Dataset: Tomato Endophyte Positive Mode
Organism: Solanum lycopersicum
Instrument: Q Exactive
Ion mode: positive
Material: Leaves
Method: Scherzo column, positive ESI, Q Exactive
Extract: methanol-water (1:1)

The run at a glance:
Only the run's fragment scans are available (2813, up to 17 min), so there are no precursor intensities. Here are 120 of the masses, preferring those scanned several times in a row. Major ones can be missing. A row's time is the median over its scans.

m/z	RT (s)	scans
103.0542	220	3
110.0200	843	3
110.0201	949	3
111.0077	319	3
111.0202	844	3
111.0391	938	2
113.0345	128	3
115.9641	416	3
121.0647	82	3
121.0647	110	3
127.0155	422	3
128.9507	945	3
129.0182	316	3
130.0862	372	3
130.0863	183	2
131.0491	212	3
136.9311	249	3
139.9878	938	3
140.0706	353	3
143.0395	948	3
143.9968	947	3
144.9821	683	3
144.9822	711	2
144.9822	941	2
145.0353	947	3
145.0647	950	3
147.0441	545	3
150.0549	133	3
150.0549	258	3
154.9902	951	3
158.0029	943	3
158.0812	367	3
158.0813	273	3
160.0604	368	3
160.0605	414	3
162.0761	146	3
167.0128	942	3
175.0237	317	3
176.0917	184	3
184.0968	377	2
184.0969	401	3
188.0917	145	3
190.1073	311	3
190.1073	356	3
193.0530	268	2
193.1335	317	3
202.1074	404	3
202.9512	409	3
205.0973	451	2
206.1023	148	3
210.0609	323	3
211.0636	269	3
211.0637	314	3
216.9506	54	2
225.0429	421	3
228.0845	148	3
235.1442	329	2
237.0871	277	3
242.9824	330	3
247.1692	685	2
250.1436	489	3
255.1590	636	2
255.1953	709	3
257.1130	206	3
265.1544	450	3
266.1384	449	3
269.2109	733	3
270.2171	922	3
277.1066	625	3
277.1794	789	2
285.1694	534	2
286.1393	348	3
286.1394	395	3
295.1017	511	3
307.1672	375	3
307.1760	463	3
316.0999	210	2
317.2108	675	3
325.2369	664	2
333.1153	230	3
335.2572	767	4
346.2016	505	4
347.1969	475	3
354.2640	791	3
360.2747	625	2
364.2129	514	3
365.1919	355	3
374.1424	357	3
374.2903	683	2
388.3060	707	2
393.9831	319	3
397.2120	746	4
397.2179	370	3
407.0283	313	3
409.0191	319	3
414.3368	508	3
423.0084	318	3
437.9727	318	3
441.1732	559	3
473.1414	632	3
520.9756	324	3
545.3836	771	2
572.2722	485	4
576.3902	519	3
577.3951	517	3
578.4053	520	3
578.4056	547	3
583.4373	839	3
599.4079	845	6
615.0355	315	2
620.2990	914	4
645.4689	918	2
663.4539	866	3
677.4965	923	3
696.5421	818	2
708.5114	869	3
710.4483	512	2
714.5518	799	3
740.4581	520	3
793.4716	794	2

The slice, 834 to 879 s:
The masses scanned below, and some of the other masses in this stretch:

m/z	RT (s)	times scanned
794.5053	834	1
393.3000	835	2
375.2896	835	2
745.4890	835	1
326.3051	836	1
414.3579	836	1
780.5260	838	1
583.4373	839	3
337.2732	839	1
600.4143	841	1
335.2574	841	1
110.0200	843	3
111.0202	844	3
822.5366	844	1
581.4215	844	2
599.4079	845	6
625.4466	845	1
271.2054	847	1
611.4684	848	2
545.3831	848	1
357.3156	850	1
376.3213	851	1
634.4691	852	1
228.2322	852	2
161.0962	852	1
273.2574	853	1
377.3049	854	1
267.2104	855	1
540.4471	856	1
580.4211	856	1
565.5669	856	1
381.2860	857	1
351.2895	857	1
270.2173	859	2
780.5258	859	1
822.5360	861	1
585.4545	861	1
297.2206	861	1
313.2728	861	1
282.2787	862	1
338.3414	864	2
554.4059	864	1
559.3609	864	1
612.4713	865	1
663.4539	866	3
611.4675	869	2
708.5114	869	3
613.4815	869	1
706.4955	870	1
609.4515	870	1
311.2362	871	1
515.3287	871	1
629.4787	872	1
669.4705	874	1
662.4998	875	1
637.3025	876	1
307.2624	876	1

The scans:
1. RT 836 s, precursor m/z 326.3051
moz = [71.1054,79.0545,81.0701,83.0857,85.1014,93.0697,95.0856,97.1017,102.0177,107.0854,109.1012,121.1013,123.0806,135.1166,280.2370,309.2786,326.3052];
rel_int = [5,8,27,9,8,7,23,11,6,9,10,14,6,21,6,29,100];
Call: Composition C20H40NO2+; not identified further. (p = 1.00). Likely class: Organonitrogen compounds.
Peak formulas, by exact mass:
- 79.0545 = C6H7+
- 81.0701 = C6H9+
- 83.0857 = C6H11+
- 85.1014 = C6H13+
- 93.0697 = C7H9+
- 95.0856 = C7H11+
- 97.1017 = C7H13+
- 107.0854 = C8H11+
- 109.1012 = C8H13+
- 121.1013 = C9H13+
- 123.0806 = C8H11O+
- 135.1166 = C10H15+
- 309.2786 = C20H37O2+ (loss of NH3)
- 326.3052 = C20H40NO2+ precursor

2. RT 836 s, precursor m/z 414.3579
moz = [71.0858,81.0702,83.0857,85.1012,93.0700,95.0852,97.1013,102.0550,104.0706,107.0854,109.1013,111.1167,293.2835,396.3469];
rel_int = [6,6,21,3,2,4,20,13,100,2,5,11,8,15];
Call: Composition C24H48NO4+; not identified further. (p = 1.00). Likely class: Carboxylic acids and derivatives.
Peak formulas, by exact mass:
- 71.0858 = C5H11+
- 81.0702 = C6H9+
- 83.0857 = C6H11+
- 95.0852 = C7H11+
- 97.1013 = C7H13+
- 102.0550 = C4H8NO2+
- 104.0706 = C4H10NO2+
- 109.1013 = C8H13+
- 111.1167 = C8H15+
- 293.2835 = C20H37O+ (loss of C4H11NO3)
- 396.3469 = C24H46NO3+ (loss of H2O)

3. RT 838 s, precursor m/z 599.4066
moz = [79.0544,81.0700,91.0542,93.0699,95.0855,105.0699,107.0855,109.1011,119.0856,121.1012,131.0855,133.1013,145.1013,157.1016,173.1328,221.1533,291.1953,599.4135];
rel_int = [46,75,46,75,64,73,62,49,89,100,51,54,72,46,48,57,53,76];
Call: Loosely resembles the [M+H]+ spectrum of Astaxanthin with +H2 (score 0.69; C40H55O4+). Candidate ion formulas, none certain: C33H60O7P+, score 0.65; C35H55N2O6+, score 0.28. The first would be C33H59O7P as [M+H]+. If C33H60O7P+: assigned ions: 291.1953 C18H27O3+, 221.1533 C14H21O2+, 173.1328 C13H17+, 157.1016 C12H13+, 145.1013 C11H13+, 133.1013 C10H13+, 131.0855 C10H11+, 121.1012 C9H13+, 119.0856 C9H11+, 109.1011 C8H13+, 107.0855 C8H11+, 105.0699 C8H9+, 95.0855 C7H11+, 93.0699 C7H9+, 91.0542 C7H7+, 81.0700 C6H9+, 79.0544 C6H7+.

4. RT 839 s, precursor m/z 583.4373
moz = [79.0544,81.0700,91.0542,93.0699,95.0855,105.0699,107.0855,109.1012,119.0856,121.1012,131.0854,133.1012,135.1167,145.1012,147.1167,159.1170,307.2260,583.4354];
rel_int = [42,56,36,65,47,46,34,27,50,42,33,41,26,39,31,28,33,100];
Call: Tentative composition C37H59O5+.
Peak formulas, by exact mass:
- 79.0544 = C6H7+
- 81.0700 = C6H9+
- 91.0542 = C7H7+
- 93.0699 = C7H9+
- 95.0855 = C7H11+
- 105.0699 = C8H9+
- 107.0855 = C8H11+
- 109.1012 = C8H13+
- 119.0856 = C9H11+
- 121.1012 = C9H13+
- 131.0854 = C10H11+
- 133.1012 = C10H13+
- 135.1167 = C10H15+
- 145.1012 = C11H13+
- 147.1167 = C11H15+
- 159.1170 = C12H15+
- 307.2260 = C19H31O3+
- 583.4354 = C37H59O5+ precursor

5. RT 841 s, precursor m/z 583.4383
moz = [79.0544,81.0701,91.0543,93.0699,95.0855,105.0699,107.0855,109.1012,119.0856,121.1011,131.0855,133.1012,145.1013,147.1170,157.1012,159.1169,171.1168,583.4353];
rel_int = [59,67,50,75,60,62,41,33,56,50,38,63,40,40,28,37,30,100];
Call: Tentative composition C37H59O5+.
Peak formulas, by exact mass:
- 79.0544 = C6H7+
- 81.0701 = C6H9+
- 91.0543 = C7H7+
- 93.0699 = C7H9+
- 95.0855 = C7H11+
- 105.0699 = C8H9+
- 107.0855 = C8H11+
- 109.1012 = C8H13+
- 119.0856 = C9H11+
- 121.1011 = C9H13+
- 131.0855 = C10H11+
- 133.1012 = C10H13+
- 145.1013 = C11H13+
- 147.1170 = C11H15+
- 157.1012 = C12H13+
- 159.1169 = C12H15+
- 171.1168 = C13H15+
- 583.4353 = C37H59O5+ precursor

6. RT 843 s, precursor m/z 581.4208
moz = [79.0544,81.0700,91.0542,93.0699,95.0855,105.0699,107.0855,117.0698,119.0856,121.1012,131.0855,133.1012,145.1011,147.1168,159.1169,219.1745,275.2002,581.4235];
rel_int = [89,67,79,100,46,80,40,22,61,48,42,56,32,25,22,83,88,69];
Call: The ion is best explained as C37H57O5+.
Peak formulas, by exact mass:
- 79.0544 = C6H7+
- 81.0700 = C6H9+
- 91.0542 = C7H7+
- 93.0699 = C7H9+
- 95.0855 = C7H11+
- 105.0699 = C8H9+
- 107.0855 = C8H11+
- 117.0698 = C9H9+
- 119.0856 = C9H11+
- 121.1012 = C9H13+
- 131.0855 = C10H11+
- 133.1012 = C10H13+
- 145.1011 = C11H13+
- 147.1168 = C11H15+
- 159.1169 = C12H15+
- 219.1745 = C15H23O+
- 275.2002 = C18H27O2+
- 581.4235 = C37H57O5+ precursor

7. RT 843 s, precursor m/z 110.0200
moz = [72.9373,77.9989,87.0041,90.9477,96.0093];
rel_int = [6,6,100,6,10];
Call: Likely inorganic or metal-containing ion. (p = 0.92)

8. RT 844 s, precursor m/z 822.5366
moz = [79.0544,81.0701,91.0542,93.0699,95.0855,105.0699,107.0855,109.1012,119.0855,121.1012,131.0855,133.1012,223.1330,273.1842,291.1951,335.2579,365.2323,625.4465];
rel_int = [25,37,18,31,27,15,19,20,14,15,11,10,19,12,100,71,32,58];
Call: Likely formula C45H72O12 ([M+NH4]+, ion C45H76NO12+). (p = 0.75).
Peak formulas, by exact mass:
- 79.0544 = C6H7+
- 81.0701 = C6H9+
- 91.0542 = C7H7+
- 93.0699 = C7H9+
- 95.0855 = C7H11+
- 105.0699 = C8H9+
- 107.0855 = C8H11+
- 109.1012 = C8H13+
- 119.0855 = C9H11+
- 121.1012 = C9H13+
- 131.0855 = C10H11+
- 133.1012 = C10H13+
- 223.1330 = C13H19O3+
- 273.1842 = C18H25O2+
- 291.1951 = C18H27O3+
- 335.2579 = C21H35O3+
- 365.2323 = C21H33O5+
- 625.4465 = C39H61O6+ (loss of C6H15NO6)

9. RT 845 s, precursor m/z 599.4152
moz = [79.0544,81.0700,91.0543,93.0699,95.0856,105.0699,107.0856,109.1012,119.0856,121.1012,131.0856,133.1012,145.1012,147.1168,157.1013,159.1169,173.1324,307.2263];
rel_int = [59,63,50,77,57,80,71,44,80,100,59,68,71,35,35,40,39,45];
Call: Candidate ion formulas, none certain: C33H59O9+, score 0.80. The first would be C33H58O9 as [M+H]+. If C33H59O9+: assigned product ions: 307.2263 C19H31O3+, 173.1324 C13H17+, 159.1169 C12H15+, 157.1013 C12H13+, 147.1168 C11H15+, 145.1012 C11H13+, 133.1012 C10H13+, 131.0856 C10H11+, 121.1012 C9H13+, 119.0856 C9H11+, 109.1012 C8H13+, 107.0856 C8H11+, 105.0699 C8H9+, 95.0856 C7H11+, 93.0699 C7H9+, 91.0543 C7H7+, 81.0700 C6H9+, 79.0544 C6H7+.

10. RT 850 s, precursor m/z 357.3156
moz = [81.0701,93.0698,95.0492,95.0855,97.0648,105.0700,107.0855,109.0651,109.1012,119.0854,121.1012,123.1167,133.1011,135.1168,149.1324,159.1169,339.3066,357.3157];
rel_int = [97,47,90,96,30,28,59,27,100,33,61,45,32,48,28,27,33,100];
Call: Composition C25H41O+; not identified further. (p = 0.99).
Peak formulas, by exact mass:
- 81.0701 = C6H9+
- 93.0698 = C7H9+
- 95.0492 = C6H7O+
- 95.0855 = C7H11+
- 97.0648 = C6H9O+
- 105.0700 = C8H9+
- 107.0855 = C8H11+
- 109.0651 = C7H9O+
- 109.1012 = C8H13+
- 119.0854 = C9H11+
- 121.1012 = C9H13+
- 123.1167 = C9H15+
- 133.1011 = C10H13+
- 135.1168 = C10H15+
- 149.1324 = C11H17+
- 159.1169 = C12H15+ (loss of C13H26O)
- 357.3157 = C25H41O+ precursor

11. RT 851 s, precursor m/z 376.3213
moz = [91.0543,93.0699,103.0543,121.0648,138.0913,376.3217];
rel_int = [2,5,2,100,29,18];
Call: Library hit: CCCCCCCCCCCCCCCC(=O)NCCc1ccc(O)cc1; C24H41NO2; [M+H]+. Chain, branch and double-bond positions are not determined.
Peak formulas, by exact mass:
- 93.0699 = C7H9+
- 121.0648 = C8H9O+
- 138.0913 = C8H12NO+
- 376.3217 = C24H42NO2+ precursor

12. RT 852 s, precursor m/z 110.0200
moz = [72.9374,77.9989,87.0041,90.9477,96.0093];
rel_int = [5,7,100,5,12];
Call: Likely inorganic or metal-containing ion. (p = 0.92)

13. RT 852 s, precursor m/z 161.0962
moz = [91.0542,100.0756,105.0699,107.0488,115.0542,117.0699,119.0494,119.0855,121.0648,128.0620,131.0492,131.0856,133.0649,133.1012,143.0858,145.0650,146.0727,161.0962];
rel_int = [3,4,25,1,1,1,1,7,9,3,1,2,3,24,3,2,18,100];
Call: Composition C11H13O+; not identified further. (p = 1.00).
Peak formulas, by exact mass:
- 91.0542 = C7H7+ (loss of C4H6O)
- 105.0699 = C8H9+ (loss of C3H4O)
- 119.0855 = C9H11+ (loss of C2H2O)
- 121.0648 = C8H9O+ (loss of C3H4)
- 131.0492 = C9H7O+ (loss of C2H6)
- 131.0856 = C10H11+ (loss of CH2O)
- 133.0649 = C9H9O+ (loss of C2H4)
- 133.1012 = C10H13+ (loss of CO)
- 143.0858 = C11H11+ (loss of H2O)
- 145.0650 = C10H9O+ (loss of CH4)
- 146.0727 = C10H10O+•
- 161.0962 = C11H13O+ precursor

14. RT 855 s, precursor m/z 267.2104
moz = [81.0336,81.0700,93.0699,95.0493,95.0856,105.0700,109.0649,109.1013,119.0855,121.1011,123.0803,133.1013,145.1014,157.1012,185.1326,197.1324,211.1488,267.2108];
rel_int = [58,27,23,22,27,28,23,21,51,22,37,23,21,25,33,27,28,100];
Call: Composition C20H27+; not identified further. (p = 1.00).
Peak formulas, by exact mass:
- 81.0700 = C6H9+ (loss of C14H18)
- 93.0699 = C7H9+ (loss of C13H18)
- 95.0856 = C7H11+ (loss of C13H16)
- 105.0700 = C8H9+ (loss of C12H18)
- 109.1013 = C8H13+ (loss of C12H14)
- 119.0855 = C9H11+ (loss of C11H16)
- 121.1011 = C9H13+ (loss of C11H14)
- 133.1013 = C10H13+ (loss of C10H14)
- 145.1014 = C11H13+ (loss of C9H14)
- 157.1012 = C12H13+ (loss of C8H14)
- 185.1326 = C14H17+ (loss of C6H10)
- 197.1324 = C15H17+ (loss of C5H10)
- 211.1488 = C16H19+ (loss of C4H8)
- 267.2108 = C20H27+ precursor

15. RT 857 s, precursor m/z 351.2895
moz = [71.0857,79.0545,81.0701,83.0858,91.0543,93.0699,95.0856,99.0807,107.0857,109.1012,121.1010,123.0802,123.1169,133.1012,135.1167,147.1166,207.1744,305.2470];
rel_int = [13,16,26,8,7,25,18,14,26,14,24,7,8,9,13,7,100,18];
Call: Composition C22H39O3+; not identified further. (p = 0.92).
Peak formulas, by exact mass:
- 71.0857 = C5H11+
- 79.0545 = C6H7+
- 81.0701 = C6H9+
- 83.0858 = C6H11+
- 91.0543 = C7H7+
- 93.0699 = C7H9+
- 95.0856 = C7H11+
- 99.0807 = C6H11O+
- 107.0857 = C8H11+
- 109.1012 = C8H13+
- 121.1010 = C9H13+
- 123.0802 = C8H11O+
- 123.1169 = C9H15+
- 133.1012 = C10H13+
- 135.1167 = C10H15+
- 147.1166 = C11H15+
- 207.1744 = C14H23O+ (loss of C8H16O2)
- 305.2470 = C20H33O2+ (loss of C2H6O)

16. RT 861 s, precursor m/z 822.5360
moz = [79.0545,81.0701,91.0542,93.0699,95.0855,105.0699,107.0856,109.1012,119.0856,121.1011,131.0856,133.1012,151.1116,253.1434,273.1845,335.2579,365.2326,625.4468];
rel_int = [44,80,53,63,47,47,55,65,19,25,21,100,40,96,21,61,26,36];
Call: Tentative composition C45H76NO12+. A better scan would help confirm this. (p = 0.72).
Peak formulas, by exact mass:
- 79.0545 = C6H7+
- 81.0701 = C6H9+
- 91.0542 = C7H7+
- 93.0699 = C7H9+
- 95.0855 = C7H11+
- 105.0699 = C8H9+
- 107.0856 = C8H11+
- 109.1012 = C8H13+
- 119.0856 = C9H11+
- 121.1011 = C9H13+
- 131.0856 = C10H11+
- 133.1012 = C10H13+
- 151.1116 = C10H15O+
- 253.1434 = C14H21O4+
- 273.1845 = C18H25O2+
- 335.2579 = C21H35O3+
- 365.2326 = C21H33O5+
- 625.4468 = C39H61O6+ (loss of C6H15NO6)

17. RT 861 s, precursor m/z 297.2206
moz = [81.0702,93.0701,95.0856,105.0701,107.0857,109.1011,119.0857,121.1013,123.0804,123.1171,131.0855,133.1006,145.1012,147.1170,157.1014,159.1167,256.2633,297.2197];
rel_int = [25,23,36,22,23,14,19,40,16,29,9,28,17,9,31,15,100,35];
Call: Composition C21H29O+; not identified further. (p = 0.99).
Peak formulas, by exact mass:
- 81.0702 = C6H9+
- 93.0701 = C7H9+
- 95.0856 = C7H11+
- 105.0701 = C8H9+ (loss of C13H20O)
- 107.0857 = C8H11+ (loss of C13H18O)
- 109.1011 = C8H13+ (loss of C13H16O)
- 119.0857 = C9H11+ (loss of C12H18O)
- 121.1013 = C9H13+ (loss of C12H16O)
- 123.0804 = C8H11O+ (loss of C13H18)
- 123.1171 = C9H15+ (loss of C12H14O)
- 131.0855 = C10H11+ (loss of C11H18O)
- 133.1006 = C10H13+ (loss of C11H16O)
- 145.1012 = C11H13+ (loss of C10H16O)
- 147.1170 = C11H15+ (loss of C10H14O)
- 157.1014 = C12H13+ (loss of C9H16O)
- 159.1167 = C12H15+ (loss of C9H14O)
- 297.2197 = C21H29O+ precursor

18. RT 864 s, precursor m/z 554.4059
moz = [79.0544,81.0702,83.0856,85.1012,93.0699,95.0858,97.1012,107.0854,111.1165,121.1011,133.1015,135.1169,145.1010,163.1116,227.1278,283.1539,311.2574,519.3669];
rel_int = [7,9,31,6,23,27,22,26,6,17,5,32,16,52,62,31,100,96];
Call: Likely formula C31H52O7 ([M+NH4]+, ion C31H56NO7+). (p = 0.94). Likely class: Glycerolipids.
Peak formulas, by exact mass:
- 79.0544 = C6H7+
- 81.0702 = C6H9+
- 83.0856 = C6H11+
- 85.1012 = C6H13+
- 93.0699 = C7H9+
- 95.0858 = C7H11+
- 97.1012 = C7H13+
- 107.0854 = C8H11+
- 111.1165 = C8H15+
- 121.1011 = C9H13+
- 133.1015 = C10H13+
- 135.1169 = C10H15+
- 145.1010 = C11H13+
- 163.1116 = C11H15O+
- 227.1278 = C12H19O4+
- 283.1539 = C15H23O5+
- 311.2574 = C19H35O3+
- 519.3669 = C31H51O6+ (loss of H2O + NH3)

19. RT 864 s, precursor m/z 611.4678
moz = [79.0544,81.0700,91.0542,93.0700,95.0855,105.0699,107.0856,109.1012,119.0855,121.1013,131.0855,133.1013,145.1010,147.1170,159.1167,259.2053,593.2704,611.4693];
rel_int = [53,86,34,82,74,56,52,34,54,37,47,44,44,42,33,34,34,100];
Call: Composition C39H63O5+; not identified further. (p = 0.99).
Peak formulas, by exact mass:
- 79.0544 = C6H7+
- 81.0700 = C6H9+
- 91.0542 = C7H7+
- 93.0700 = C7H9+
- 95.0855 = C7H11+
- 105.0699 = C8H9+
- 107.0856 = C8H11+
- 109.1012 = C8H13+
- 119.0855 = C9H11+
- 121.1013 = C9H13+
- 131.0855 = C10H11+
- 133.1013 = C10H13+
- 145.1010 = C11H13+
- 147.1170 = C11H15+
- 159.1167 = C12H15+
- 259.2053 = C18H27O+
- 611.4693 = C39H63O5+ precursor

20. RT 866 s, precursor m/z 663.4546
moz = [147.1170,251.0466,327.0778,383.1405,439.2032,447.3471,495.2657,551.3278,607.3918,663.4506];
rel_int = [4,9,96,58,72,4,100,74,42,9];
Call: Candidate ion formulas, none certain: C42H64O4P+, score 0.32. Losses from the precursor: C4H8 to 607.3918.

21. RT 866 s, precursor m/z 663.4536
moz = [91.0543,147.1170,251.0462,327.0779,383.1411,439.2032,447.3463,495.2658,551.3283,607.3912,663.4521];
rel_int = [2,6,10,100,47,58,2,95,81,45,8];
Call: Candidate ion formulas, none certain: C42H64O4P+, score 0.69. The first would be C42H63O4P as [M+H]+. If C42H64O4P+: peaks explained: 607.3912 C38H56O4P+, 551.3283 C34H48O4P+, 495.2658 C30H40O4P+, 439.2032 C26H32O4P+, 383.1411 C22H24O4P+, 327.0779 C18H16O4P+, 251.0462 C12H12O4P+, 147.1170 C11H15+. Losses from the precursor: C4H8 to 607.3912.

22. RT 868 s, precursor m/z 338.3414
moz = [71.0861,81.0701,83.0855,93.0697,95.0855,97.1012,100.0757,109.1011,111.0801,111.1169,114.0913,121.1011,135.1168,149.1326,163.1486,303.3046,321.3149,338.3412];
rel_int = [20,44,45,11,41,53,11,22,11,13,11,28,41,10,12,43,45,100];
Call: Likely formula C22H43NO ([M+H]+, ion C22H44NO+). (p = 0.95). Likely class: Fatty Acyls.
Peak formulas, by exact mass:
- 71.0861 = C5H11+
- 81.0701 = C6H9+
- 83.0855 = C6H11+
- 93.0697 = C7H9+
- 95.0855 = C7H11+
- 97.1012 = C7H13+
- 100.0757 = C5H10NO+
- 109.1011 = C8H13+
- 111.0801 = C7H11O+
- 111.1169 = C8H15+
- 114.0913 = C6H12NO+
- 121.1011 = C9H13+
- 135.1168 = C10H15+
- 149.1326 = C11H17+
- 163.1486 = C12H19+
- 303.3046 = C22H39+ (loss of H2O + NH3)
- 321.3149 = C22H41O+ (loss of NH3)
- 338.3412 = C22H44NO+ precursor

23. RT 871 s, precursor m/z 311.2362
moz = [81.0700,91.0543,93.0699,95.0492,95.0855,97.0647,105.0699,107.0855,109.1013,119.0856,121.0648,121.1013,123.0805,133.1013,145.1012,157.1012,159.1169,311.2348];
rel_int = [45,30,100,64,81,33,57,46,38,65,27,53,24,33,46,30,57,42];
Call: Composition C22H31O+; not identified further. (p = 0.99).
Peak formulas, by exact mass:
- 81.0700 = C6H9+
- 91.0543 = C7H7+
- 93.0699 = C7H9+
- 95.0492 = C6H7O+
- 95.0855 = C7H11+
- 97.0647 = C6H9O+
- 105.0699 = C8H9+
- 107.0855 = C8H11+
- 109.1013 = C8H13+
- 119.0856 = C9H11+ (loss of C13H20O)
- 121.0648 = C8H9O+ (loss of C14H22)
- 121.1013 = C9H13+ (loss of C13H18O)
- 123.0805 = C8H11O+ (loss of C14H20)
- 133.1013 = C10H13+ (loss of C12H18O)
- 145.1012 = C11H13+ (loss of C11H18O)
- 157.1012 = C12H13+ (loss of C10H18O)
- 159.1169 = C12H15+ (loss of C10H16O)
- 311.2348 = C22H31O+ precursor

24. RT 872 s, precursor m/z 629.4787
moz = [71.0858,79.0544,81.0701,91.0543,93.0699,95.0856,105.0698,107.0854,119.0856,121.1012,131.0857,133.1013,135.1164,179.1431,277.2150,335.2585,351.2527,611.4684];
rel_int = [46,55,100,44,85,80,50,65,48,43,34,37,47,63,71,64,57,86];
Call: Composition C39H65O6+; not identified further. (p = 0.99). Likely class: Glycerolipids.
Peak formulas, by exact mass:
- 71.0858 = C5H11+
- 79.0544 = C6H7+
- 81.0701 = C6H9+
- 91.0543 = C7H7+
- 93.0699 = C7H9+
- 95.0856 = C7H11+
- 105.0698 = C8H9+
- 107.0854 = C8H11+
- 119.0856 = C9H11+
- 121.1012 = C9H13+
- 131.0857 = C10H11+
- 133.1013 = C10H13+
- 135.1164 = C10H15+
- 179.1431 = C12H19O+
- 335.2585 = C21H35O3+
- 351.2527 = C21H35O4+
- 611.4684 = C39H63O5+ (loss of H2O)

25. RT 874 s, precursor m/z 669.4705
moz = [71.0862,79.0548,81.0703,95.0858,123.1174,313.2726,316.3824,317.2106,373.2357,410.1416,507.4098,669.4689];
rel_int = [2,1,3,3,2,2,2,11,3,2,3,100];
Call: By mass alone: 123.1174 C9H15+, 95.0858 C7H11+, 81.0703 C6H9+, 79.0548 C6H7+, 71.0862 C5H11+.

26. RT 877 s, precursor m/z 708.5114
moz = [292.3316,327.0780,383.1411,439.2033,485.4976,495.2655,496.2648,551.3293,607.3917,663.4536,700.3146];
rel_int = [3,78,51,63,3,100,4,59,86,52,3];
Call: Candidate ion formulas, none certain: C44H71NO4P+, score 0.17. Losses from the precursor: C2H7N to 663.4536.

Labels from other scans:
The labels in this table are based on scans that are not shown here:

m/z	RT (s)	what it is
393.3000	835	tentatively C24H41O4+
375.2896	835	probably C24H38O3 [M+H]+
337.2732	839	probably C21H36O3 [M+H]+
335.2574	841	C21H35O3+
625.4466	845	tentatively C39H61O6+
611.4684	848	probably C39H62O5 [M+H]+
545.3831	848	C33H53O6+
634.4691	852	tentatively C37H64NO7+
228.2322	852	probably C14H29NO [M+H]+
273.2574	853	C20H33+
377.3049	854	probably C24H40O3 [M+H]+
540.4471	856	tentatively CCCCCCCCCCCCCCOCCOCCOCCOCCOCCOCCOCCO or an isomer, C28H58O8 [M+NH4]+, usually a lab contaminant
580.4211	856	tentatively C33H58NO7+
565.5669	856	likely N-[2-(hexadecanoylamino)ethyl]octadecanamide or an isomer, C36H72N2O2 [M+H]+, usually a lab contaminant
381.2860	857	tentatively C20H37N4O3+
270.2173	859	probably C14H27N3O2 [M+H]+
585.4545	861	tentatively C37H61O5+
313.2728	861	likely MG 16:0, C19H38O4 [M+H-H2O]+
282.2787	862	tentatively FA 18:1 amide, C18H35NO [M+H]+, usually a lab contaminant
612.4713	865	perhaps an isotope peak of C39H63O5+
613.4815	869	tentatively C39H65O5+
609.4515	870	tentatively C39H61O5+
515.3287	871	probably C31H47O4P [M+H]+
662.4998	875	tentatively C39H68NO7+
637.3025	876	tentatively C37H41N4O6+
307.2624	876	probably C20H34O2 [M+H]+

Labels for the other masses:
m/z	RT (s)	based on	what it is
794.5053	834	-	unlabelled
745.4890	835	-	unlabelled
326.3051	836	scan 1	C20H40NO2+
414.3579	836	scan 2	C24H48NO4+
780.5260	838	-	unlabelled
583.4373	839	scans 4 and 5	tentatively C37H59O5+
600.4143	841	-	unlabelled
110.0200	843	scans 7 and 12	probably an inorganic or metal-containing ion
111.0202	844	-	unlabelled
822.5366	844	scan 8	probably C45H72O12 [M+NH4]+
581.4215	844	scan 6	C37H57O5+
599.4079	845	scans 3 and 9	unlabelled
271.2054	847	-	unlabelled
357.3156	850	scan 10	C25H41O+
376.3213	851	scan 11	putatively CCCCCCCCCCCCCCCC(=O)NCCc1ccc(O)cc1 or an isomer, C24H41NO2 [M+H]+
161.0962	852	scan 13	C11H13O+
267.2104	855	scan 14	C20H27+
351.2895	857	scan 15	C22H39O3+
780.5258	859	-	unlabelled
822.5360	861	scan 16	tentatively C45H76NO12+
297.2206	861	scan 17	C21H29O+
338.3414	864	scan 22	probably C22H43NO [M+H]+
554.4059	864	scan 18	probably C31H52O7 [M+NH4]+
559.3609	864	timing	probably [M+Na]+ of the molecule that gives 554.4059 (C31H52O7)
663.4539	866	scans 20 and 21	unlabelled
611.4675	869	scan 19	C39H63O5+
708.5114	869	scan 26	unlabelled
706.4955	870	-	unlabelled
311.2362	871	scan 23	C22H31O+
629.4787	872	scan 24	C39H65O6+
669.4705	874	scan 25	unlabelled

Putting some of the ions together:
- At 864 s, 2 masses probably come from one molecule, C31H52O7: 554.4059 [M+NH4]+ and 559.3609 [M+Na]+.